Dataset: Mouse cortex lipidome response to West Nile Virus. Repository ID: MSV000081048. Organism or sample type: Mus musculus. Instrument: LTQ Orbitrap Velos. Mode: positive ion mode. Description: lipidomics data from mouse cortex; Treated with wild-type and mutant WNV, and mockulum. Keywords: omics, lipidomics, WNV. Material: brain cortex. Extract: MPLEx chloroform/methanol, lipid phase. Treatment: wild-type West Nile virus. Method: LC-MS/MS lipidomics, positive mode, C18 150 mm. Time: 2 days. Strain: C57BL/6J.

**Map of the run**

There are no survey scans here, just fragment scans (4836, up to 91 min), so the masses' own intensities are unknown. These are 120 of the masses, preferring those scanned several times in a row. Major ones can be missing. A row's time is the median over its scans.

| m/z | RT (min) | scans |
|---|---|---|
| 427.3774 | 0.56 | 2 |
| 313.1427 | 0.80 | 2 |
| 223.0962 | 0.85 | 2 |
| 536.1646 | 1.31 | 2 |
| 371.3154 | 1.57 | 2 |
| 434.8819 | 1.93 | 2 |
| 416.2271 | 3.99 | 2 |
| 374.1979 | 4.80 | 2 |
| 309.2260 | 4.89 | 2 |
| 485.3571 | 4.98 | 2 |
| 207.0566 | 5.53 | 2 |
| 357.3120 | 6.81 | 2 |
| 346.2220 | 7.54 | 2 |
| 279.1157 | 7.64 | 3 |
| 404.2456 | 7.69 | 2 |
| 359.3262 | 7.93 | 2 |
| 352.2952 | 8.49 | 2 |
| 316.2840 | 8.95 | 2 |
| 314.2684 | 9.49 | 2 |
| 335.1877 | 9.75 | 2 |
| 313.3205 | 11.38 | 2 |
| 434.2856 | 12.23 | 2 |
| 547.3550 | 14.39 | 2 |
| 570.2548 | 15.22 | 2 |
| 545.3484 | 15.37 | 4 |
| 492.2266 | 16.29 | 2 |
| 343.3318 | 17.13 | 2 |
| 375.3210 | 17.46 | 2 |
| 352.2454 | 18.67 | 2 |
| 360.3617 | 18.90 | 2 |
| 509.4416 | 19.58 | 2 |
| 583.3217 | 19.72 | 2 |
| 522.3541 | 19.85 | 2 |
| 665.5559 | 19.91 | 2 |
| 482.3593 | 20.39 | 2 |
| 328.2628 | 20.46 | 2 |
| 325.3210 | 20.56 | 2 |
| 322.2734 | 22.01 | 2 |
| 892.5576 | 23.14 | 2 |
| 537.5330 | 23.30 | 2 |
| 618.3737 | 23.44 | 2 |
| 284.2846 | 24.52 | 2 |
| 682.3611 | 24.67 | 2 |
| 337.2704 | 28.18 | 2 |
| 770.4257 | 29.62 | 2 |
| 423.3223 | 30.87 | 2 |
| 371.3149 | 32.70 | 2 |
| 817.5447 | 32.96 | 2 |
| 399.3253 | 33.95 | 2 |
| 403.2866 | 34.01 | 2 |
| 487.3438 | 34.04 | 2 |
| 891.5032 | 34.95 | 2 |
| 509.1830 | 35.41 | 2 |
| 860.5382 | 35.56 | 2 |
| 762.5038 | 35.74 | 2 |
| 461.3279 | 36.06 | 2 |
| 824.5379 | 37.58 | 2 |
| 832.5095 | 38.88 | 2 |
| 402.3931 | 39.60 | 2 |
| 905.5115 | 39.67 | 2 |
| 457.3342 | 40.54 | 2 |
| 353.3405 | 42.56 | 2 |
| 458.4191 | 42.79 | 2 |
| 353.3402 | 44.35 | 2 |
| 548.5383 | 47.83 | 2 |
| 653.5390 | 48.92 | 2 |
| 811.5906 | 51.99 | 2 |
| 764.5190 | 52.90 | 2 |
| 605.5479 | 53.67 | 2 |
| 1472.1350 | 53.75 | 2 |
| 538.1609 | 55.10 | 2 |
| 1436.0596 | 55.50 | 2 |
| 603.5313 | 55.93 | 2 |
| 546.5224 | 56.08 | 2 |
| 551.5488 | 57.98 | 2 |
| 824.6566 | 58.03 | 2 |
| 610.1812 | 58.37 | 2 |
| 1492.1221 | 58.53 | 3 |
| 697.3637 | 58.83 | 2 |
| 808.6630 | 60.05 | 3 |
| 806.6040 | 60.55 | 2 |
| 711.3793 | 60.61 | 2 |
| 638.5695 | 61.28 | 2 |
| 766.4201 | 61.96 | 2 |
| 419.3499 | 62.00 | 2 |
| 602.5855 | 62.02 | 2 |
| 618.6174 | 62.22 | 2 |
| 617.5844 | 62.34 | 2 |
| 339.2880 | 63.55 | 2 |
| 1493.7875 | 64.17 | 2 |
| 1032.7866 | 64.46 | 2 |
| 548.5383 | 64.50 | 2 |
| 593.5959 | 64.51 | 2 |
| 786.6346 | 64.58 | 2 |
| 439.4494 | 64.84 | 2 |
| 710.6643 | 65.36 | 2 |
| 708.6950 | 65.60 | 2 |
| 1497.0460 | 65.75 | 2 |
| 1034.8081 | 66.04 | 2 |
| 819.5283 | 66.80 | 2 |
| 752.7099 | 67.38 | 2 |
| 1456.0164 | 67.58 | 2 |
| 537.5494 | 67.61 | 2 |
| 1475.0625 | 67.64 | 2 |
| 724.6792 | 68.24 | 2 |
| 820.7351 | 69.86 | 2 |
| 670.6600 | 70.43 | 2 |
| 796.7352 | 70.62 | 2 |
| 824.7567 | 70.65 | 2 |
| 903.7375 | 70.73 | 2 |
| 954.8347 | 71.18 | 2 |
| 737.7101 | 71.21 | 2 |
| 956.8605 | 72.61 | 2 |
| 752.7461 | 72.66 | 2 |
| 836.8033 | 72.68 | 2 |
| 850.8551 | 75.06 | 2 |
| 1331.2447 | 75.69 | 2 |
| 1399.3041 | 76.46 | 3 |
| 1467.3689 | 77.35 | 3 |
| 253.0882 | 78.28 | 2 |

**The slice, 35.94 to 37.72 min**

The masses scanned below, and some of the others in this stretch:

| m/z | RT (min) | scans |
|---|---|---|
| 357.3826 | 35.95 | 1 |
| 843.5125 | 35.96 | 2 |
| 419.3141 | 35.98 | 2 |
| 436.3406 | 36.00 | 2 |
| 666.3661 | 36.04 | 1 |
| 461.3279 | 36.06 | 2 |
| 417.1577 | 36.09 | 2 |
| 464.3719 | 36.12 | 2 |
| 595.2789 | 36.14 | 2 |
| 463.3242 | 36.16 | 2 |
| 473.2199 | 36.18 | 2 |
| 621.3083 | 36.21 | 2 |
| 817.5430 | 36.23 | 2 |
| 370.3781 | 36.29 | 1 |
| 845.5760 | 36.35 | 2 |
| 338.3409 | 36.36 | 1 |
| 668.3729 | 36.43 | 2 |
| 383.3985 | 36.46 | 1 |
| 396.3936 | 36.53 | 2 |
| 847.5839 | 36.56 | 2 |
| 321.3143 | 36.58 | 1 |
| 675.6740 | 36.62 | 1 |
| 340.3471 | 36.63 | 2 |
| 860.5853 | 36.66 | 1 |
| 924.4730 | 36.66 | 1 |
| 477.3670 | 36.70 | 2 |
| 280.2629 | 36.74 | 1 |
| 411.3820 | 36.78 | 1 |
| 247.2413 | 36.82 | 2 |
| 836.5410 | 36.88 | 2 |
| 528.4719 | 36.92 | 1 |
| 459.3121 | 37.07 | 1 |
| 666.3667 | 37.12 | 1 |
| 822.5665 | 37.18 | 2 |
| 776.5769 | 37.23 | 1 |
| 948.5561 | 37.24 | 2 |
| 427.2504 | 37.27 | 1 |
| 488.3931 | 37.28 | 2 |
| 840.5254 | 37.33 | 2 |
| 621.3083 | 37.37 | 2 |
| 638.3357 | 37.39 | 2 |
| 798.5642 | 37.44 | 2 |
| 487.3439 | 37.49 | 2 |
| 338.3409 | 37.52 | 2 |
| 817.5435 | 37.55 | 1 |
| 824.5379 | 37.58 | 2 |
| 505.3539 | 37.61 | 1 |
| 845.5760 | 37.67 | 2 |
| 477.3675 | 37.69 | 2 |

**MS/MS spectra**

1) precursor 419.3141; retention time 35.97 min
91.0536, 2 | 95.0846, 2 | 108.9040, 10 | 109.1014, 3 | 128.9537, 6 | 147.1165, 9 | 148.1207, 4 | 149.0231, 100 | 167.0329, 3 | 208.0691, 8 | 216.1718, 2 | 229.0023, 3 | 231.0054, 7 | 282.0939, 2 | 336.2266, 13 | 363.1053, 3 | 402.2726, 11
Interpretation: Ion C26H43O4+, likely [M+H]+ of C26H42O4; structure open. Confidence 0.96. Class: Benzene and substituted derivatives.
Annotated peaks:
  149.0231 C8H5O3+
  147.1165 C11H15+

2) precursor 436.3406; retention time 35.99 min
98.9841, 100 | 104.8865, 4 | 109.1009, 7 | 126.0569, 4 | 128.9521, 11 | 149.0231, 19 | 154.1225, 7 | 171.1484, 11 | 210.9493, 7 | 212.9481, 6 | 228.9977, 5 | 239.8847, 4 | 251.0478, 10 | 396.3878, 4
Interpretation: Ion formula probably C26H46NO4+. A better scan would help confirm this. Much of the strong signal is not assigned to this ion.

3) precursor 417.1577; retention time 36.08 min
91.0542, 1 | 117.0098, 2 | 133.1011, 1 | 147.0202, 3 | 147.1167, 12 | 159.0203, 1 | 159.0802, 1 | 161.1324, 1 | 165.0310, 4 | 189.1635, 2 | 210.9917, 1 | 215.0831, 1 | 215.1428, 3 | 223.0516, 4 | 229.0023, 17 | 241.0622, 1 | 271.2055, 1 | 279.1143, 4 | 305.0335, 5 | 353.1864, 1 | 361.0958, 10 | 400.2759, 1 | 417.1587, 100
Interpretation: Ion C19H31O6P2+, likely [M+H]+ of C19H30O6P2; structure open. Confidence 0.81.
Annotated peaks:
  417.1587 C19H31O6P2+ (precursor)
  361.0958 C15H23O6P2+ (C4H8 lost)
  305.0335 C11H15O6P2+
  279.1143 C15H20O3P+
  229.0023 C5H11O6P2+
  223.0516 C11H12O3P+
  215.1428 C15H19O+
  215.0831 C10H16O3P+
  210.9917 C5H9O5P2+
  189.1635 C14H21+
  161.1324 C12H17+
  159.0802 C11H11O+
  159.0203 C6H8O3P+
  147.1167 C11H15+
  147.0202 C5H8O3P+
  133.1011 C10H13+
  91.0542 C7H7+
Chance of each structure for C19H30O6P2 [M+H]+:
  CC(C)(C)c1ccc(OP2OCC3(COP(O)OC3)CO2)c(C(C)(C)C)c1 (50%)
  other (50%)

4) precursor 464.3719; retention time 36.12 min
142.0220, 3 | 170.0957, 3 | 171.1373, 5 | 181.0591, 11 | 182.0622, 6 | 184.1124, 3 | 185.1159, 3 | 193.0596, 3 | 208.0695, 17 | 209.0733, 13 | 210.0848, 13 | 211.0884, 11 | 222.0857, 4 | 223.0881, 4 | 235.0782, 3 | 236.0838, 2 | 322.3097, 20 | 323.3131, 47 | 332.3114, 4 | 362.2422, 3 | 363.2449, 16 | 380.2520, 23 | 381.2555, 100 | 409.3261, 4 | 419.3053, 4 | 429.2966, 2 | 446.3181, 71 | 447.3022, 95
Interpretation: The ion is C28H50NO4+. A better scan would help confirm this. Much of the strong signal is not assigned to this ion.

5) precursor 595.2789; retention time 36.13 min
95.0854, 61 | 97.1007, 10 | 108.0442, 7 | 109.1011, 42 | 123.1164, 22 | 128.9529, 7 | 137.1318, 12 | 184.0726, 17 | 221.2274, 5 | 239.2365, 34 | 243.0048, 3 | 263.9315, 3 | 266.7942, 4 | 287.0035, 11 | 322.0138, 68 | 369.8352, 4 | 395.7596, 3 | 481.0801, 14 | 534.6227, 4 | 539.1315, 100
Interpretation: By mass alone: 137.1318 C10H17+, 123.1164 C9H15+, 109.1011 C8H13+, 108.0442 C6H6NO+, 97.1007 C7H13+, 95.0854 C7H11+.

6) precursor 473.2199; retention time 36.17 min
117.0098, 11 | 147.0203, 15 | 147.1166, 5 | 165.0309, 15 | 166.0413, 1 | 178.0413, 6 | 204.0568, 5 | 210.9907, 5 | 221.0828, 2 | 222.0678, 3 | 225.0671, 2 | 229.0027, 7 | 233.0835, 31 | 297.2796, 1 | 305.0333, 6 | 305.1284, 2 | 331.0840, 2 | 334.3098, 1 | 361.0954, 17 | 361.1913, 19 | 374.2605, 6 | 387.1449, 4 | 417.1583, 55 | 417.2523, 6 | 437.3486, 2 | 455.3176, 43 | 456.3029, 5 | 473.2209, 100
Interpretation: Precursor loses C4H8 to 417.1583. By mass alone: 147.1166 C11H15+.

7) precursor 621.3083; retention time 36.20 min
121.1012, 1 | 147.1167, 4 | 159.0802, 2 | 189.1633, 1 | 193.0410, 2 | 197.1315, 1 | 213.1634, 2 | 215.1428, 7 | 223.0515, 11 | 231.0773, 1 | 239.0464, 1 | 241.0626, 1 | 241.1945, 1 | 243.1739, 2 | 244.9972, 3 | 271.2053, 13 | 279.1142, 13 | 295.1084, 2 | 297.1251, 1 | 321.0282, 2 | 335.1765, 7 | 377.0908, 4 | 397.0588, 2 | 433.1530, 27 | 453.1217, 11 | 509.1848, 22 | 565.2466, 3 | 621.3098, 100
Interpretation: Ion C33H51O7P2+, likely [M+H]+ of C33H50O7P2; structure open. Confidence 0.96. Class: Benzene and substituted derivatives.
Annotated peaks:
  621.3098 C33H51O7P2+ (precursor)
  565.2466 C29H43O7P2+ (C4H8 lost)
  509.1848 C25H35O7P2+
  453.1217 C21H27O7P2+
  433.1530 C19H31O7P2+
  397.0588 C17H19O7P2+
  377.0908 C15H23O7P2+
  335.1765 C19H28O3P+
  321.0282 C11H15O7P2+
  295.1084 C15H20O4P+
  279.1142 C15H20O3P+
  271.2053 C19H27O+
  244.9972 C5H11O7P2+
  243.1739 C17H23O+
  241.1945 C18H25+
  241.0626 C11H14O4P+
  223.0515 C11H12O3P+
  215.1428 C15H19O+
  213.1634 C16H21+
  189.1633 C14H21+
  159.0802 C11H11O+
  147.1167 C11H15+

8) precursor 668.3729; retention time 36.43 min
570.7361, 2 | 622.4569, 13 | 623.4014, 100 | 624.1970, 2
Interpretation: Candidate ion formulas, none certain: C31H59NO12P+, score 0.09.

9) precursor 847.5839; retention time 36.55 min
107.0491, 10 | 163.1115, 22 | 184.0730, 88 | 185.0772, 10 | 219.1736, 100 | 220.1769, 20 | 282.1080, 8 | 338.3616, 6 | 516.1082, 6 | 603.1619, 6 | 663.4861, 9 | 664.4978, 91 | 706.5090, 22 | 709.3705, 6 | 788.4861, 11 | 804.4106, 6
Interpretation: By mass alone: 163.1115 C11H15O+, 107.0491 C7H7O+.

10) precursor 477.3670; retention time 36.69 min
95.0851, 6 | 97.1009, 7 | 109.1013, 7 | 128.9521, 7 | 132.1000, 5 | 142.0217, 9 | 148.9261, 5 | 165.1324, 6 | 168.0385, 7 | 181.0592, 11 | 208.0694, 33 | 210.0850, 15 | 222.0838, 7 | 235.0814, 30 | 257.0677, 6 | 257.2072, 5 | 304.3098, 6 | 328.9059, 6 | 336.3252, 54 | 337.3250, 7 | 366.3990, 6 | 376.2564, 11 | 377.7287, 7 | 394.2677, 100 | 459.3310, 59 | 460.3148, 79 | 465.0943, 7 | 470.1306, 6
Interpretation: Ion formula probably C28H49N2O4+. A better scan would help confirm this.

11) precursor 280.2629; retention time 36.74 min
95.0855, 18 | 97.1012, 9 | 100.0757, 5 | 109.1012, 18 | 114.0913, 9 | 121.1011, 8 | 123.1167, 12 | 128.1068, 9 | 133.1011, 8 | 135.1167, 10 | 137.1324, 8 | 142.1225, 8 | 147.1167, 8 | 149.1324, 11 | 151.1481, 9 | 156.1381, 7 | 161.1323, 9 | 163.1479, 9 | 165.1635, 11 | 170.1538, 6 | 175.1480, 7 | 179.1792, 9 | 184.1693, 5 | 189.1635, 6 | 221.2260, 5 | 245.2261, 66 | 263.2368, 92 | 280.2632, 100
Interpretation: Probably FA 18:2 amide, C18H33NO, as [M+H]+. Confidence 0.71.
Annotated peaks:
  280.2632 C18H34NO+ (precursor)
  263.2368 C18H31O+ (NH3 lost)
  245.2261 C18H29+ (H2O + NH3 lost)
  221.2260 C16H29+ (C2H5NO lost)
  184.1693 C11H22NO+ (C7H12 lost)
  179.1792 C13H23+
  170.1538 C10H20NO+
  165.1635 C12H21+
  163.1479 C12H19+
  156.1381 C9H18NO+
  151.1481 C11H19+
  149.1324 C11H17+
  147.1167 C11H15+
  142.1225 C8H16NO+
  137.1324 C10H17+
  135.1167 C10H15+
  133.1011 C10H13+
  128.1068 C7H14NO+
  123.1167 C9H15+
  121.1011 C9H13+
  114.0913 C6H12NO+
  109.1012 C8H13+
  100.0757 C5H10NO+
  97.1012 C7H13+
  95.0855 C7H11+

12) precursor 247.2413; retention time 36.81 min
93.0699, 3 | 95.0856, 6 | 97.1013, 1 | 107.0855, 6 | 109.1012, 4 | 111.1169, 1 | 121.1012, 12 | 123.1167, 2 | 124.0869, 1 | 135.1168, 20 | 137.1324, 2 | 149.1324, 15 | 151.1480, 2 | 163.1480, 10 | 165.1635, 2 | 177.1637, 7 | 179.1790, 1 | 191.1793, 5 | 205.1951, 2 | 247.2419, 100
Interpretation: The ion is C18H31+. Confidence 1.00.
Annotated peaks:
  247.2419 C18H31+ (precursor)
  205.1951 C15H25+ (C3H6 lost)
  191.1793 C14H23+ (C4H8 lost)
  177.1637 C13H21+ (C5H10 lost)
  165.1635 C12H21+ (C6H10 lost)
  163.1480 C12H19+ (C6H12 lost)
  151.1480 C11H19+ (C7H12 lost)
  149.1324 C11H17+ (C7H14 lost)
  137.1324 C10H17+
  135.1168 C10H15+
  123.1167 C9H15+
  121.1012 C9H13+
  109.1012 C8H13+
  107.0855 C8H11+
  97.1013 C7H13+
  95.0856 C7H11+
  93.0699 C7H9+

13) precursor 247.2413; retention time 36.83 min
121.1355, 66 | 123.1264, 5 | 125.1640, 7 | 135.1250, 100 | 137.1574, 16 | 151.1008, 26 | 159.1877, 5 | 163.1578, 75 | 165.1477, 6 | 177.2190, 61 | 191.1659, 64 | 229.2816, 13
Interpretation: The ion is C18H31+. A better scan would help confirm this. Much of the strong signal is not assigned to this ion.

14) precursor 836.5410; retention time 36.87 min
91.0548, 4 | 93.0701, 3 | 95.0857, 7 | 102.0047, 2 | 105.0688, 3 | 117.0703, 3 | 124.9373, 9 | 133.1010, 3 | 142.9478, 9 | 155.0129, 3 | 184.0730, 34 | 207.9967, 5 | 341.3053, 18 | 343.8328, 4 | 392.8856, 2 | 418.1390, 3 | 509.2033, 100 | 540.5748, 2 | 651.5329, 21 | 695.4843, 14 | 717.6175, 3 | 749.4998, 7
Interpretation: The ion is C46H79NO10P+. Much of the strong signal is not assigned to this ion.

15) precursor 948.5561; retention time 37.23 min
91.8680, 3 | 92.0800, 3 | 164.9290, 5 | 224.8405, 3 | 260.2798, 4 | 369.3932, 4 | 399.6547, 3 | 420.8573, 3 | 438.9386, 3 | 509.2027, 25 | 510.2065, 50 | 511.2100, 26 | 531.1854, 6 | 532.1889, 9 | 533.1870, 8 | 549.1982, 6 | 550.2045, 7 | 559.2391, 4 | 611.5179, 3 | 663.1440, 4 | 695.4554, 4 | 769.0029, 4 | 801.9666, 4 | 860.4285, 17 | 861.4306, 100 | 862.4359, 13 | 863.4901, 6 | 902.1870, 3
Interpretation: Ion formula probably C51H83NO13P+. This ion alone may not settle the call. Much of the strong signal is not assigned to this ion.

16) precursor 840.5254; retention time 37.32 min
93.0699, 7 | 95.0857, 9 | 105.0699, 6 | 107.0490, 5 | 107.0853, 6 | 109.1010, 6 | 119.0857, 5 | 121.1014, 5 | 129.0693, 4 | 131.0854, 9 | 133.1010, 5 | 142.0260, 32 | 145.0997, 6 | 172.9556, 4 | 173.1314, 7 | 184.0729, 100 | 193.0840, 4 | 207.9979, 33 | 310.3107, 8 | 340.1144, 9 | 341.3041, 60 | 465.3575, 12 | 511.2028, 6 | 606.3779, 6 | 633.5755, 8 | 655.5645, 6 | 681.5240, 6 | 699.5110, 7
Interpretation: By mass alone: 133.1010 C10H13+, 131.0854 C10H11+, 109.1010 C8H13+, 107.0853 C8H11+, 105.0699 C8H9+, 95.0857 C7H11+, 93.0699 C7H9+.

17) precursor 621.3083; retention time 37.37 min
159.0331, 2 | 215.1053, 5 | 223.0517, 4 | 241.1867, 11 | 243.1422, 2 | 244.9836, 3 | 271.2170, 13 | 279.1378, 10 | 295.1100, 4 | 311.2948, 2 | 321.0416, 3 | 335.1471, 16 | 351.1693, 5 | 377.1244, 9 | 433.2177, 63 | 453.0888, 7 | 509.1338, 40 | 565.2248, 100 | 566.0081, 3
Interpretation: The ion is C33H51O7P2+. A better scan would help confirm this.

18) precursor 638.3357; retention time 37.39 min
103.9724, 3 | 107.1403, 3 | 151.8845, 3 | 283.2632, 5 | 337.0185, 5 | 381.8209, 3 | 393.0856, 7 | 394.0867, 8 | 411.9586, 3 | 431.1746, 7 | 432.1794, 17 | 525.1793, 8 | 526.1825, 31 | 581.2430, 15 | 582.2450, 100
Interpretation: Ion formula probably C33H54NO7P2+. This ion alone may not settle the call. Much of the strong signal is not assigned to this ion.

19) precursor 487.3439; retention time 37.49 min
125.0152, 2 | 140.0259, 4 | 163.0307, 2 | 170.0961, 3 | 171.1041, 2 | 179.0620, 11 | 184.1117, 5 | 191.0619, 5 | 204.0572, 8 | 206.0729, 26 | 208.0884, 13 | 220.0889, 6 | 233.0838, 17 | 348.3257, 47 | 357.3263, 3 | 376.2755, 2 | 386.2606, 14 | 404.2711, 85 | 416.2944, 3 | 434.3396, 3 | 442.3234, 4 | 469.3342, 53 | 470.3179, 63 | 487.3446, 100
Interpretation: Precursor loses NH3 to 470.3179, H2O to 469.3342. Candidate ion formulas, none certain: C30H48ClN2O+, score 0.52. Top candidate: [M+H]+ of C30H47ClN2O. If C30H48ClN2O+: fragments: 470.3179 C30H45ClNO+, 469.3342 C30H46ClN2+, 442.3234 C29H45ClN+, 404.2711 C25H39ClNO+, 386.2606 C25H37ClN+, 348.3257 C23H42NO+, 233.0838 C13H14ClN2+, 220.0889 C13H15ClN+, 208.0884 C12H15ClN+, 206.0729 C12H13ClN+, 204.0572 C12H11ClN+, 191.0619 C12H12Cl+, 184.1117 C13H14N+, 179.0620 C11H12Cl+, 140.0259 C7H7ClN+.

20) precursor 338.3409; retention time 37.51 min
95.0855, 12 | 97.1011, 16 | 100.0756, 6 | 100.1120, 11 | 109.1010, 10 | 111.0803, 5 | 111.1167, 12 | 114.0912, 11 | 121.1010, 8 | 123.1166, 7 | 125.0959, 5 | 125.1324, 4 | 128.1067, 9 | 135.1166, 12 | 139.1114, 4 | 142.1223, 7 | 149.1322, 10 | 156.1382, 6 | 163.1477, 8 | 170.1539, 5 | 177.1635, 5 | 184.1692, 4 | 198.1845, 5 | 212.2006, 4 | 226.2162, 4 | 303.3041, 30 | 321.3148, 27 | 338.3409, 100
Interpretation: Ion C22H44NO+, likely [M+H]+ of C22H43NO; structure open. Confidence 0.97.
Annotated peaks:
  338.3409 C22H44NO+ (precursor)
  321.3148 C22H41O+ (NH3 lost)
  303.3041 C22H39+ (H2O + NH3 lost)
  226.2162 C14H28NO+
  212.2006 C13H26NO+
  198.1845 C12H24NO+
  184.1692 C11H22NO+
  177.1635 C13H21+
  170.1539 C10H20NO+
  163.1477 C12H19+
  156.1382 C9H18NO+
  149.1322 C11H17+
  142.1223 C8H16NO+
  139.1114 C9H15O+
  135.1166 C10H15+
  128.1067 C7H14NO+
  125.1324 C9H17+
  125.0959 C8H13O+
  123.1166 C9H15+
  121.1010 C9H13+
  114.0912 C6H12NO+
  111.1167 C8H15+
  111.0803 C7H11O+
  109.1010 C8H13+
  100.1120 C6H14N+
  100.0756 C5H10NO+
  97.1011 C7H13+
  95.0855 C7H11+

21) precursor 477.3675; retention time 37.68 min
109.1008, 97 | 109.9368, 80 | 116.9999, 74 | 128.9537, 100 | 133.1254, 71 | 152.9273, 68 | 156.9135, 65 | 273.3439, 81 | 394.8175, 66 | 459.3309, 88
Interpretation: Ion formula probably C28H49N2O4+. A better scan would help confirm this.

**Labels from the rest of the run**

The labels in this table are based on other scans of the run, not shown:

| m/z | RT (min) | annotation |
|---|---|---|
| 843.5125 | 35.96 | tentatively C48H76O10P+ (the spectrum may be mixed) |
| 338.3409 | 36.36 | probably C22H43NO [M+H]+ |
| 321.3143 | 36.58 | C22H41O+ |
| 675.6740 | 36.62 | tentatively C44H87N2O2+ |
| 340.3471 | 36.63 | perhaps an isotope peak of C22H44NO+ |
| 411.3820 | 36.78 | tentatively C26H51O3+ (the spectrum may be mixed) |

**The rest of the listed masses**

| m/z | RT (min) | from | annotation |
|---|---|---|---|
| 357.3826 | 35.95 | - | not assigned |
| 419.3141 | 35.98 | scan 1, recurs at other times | probably C26H42O4 [M+H]+ (perhaps background, or a peak's tail) |
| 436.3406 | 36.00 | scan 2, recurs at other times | tentatively C26H46NO4+ (the spectrum may be mixed) (perhaps background, or a peak's tail) |
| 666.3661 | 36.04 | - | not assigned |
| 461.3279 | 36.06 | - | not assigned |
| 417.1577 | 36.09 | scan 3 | probably C19H30O6P2 [M+H]+ |
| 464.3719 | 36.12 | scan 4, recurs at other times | probably C28H50NO4+ (the spectrum may be mixed) (perhaps background, or a peak's tail) |
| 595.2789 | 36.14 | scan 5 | not assigned |
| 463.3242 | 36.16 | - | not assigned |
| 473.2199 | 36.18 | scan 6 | not assigned |
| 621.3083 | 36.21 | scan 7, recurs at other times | probably C33H50O7P2 [M+H]+ (perhaps background, or a peak's tail) |
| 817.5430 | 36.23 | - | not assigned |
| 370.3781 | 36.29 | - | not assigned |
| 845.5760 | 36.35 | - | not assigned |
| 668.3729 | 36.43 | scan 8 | not assigned |
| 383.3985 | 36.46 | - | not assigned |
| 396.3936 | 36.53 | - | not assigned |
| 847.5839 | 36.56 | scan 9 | not assigned |
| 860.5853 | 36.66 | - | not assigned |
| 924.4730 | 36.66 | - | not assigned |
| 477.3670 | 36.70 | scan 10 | tentatively C28H49N2O4+ |
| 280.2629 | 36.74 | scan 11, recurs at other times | likely FA 18:2 amide, C18H33NO [M+H]+ (perhaps background, or a peak's tail) |
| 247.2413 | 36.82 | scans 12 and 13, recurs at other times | C18H31+ (perhaps background, or a peak's tail) |
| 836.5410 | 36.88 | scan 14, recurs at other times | probably C46H79NO10P+ (the spectrum may be mixed) (perhaps background, or a peak's tail) |
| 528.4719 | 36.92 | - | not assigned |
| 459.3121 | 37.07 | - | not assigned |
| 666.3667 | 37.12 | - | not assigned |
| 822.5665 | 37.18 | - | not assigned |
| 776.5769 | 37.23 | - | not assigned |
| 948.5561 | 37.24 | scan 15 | tentatively C51H83NO13P+ (the spectrum may be mixed) |
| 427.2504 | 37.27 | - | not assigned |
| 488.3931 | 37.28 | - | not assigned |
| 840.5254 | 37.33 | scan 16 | not assigned |
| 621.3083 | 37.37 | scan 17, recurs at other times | probably C33H51O7P2+ (perhaps background, or a peak's tail) |
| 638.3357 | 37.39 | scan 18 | tentatively C33H54NO7P2+ (the spectrum may be mixed) |
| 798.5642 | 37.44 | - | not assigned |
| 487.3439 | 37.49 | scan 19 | not assigned |
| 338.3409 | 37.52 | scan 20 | probably C22H43NO [M+H]+ |
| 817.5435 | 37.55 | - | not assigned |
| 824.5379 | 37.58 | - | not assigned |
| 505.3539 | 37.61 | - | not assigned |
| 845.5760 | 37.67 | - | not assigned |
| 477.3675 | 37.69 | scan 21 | tentatively C28H49N2O4+ |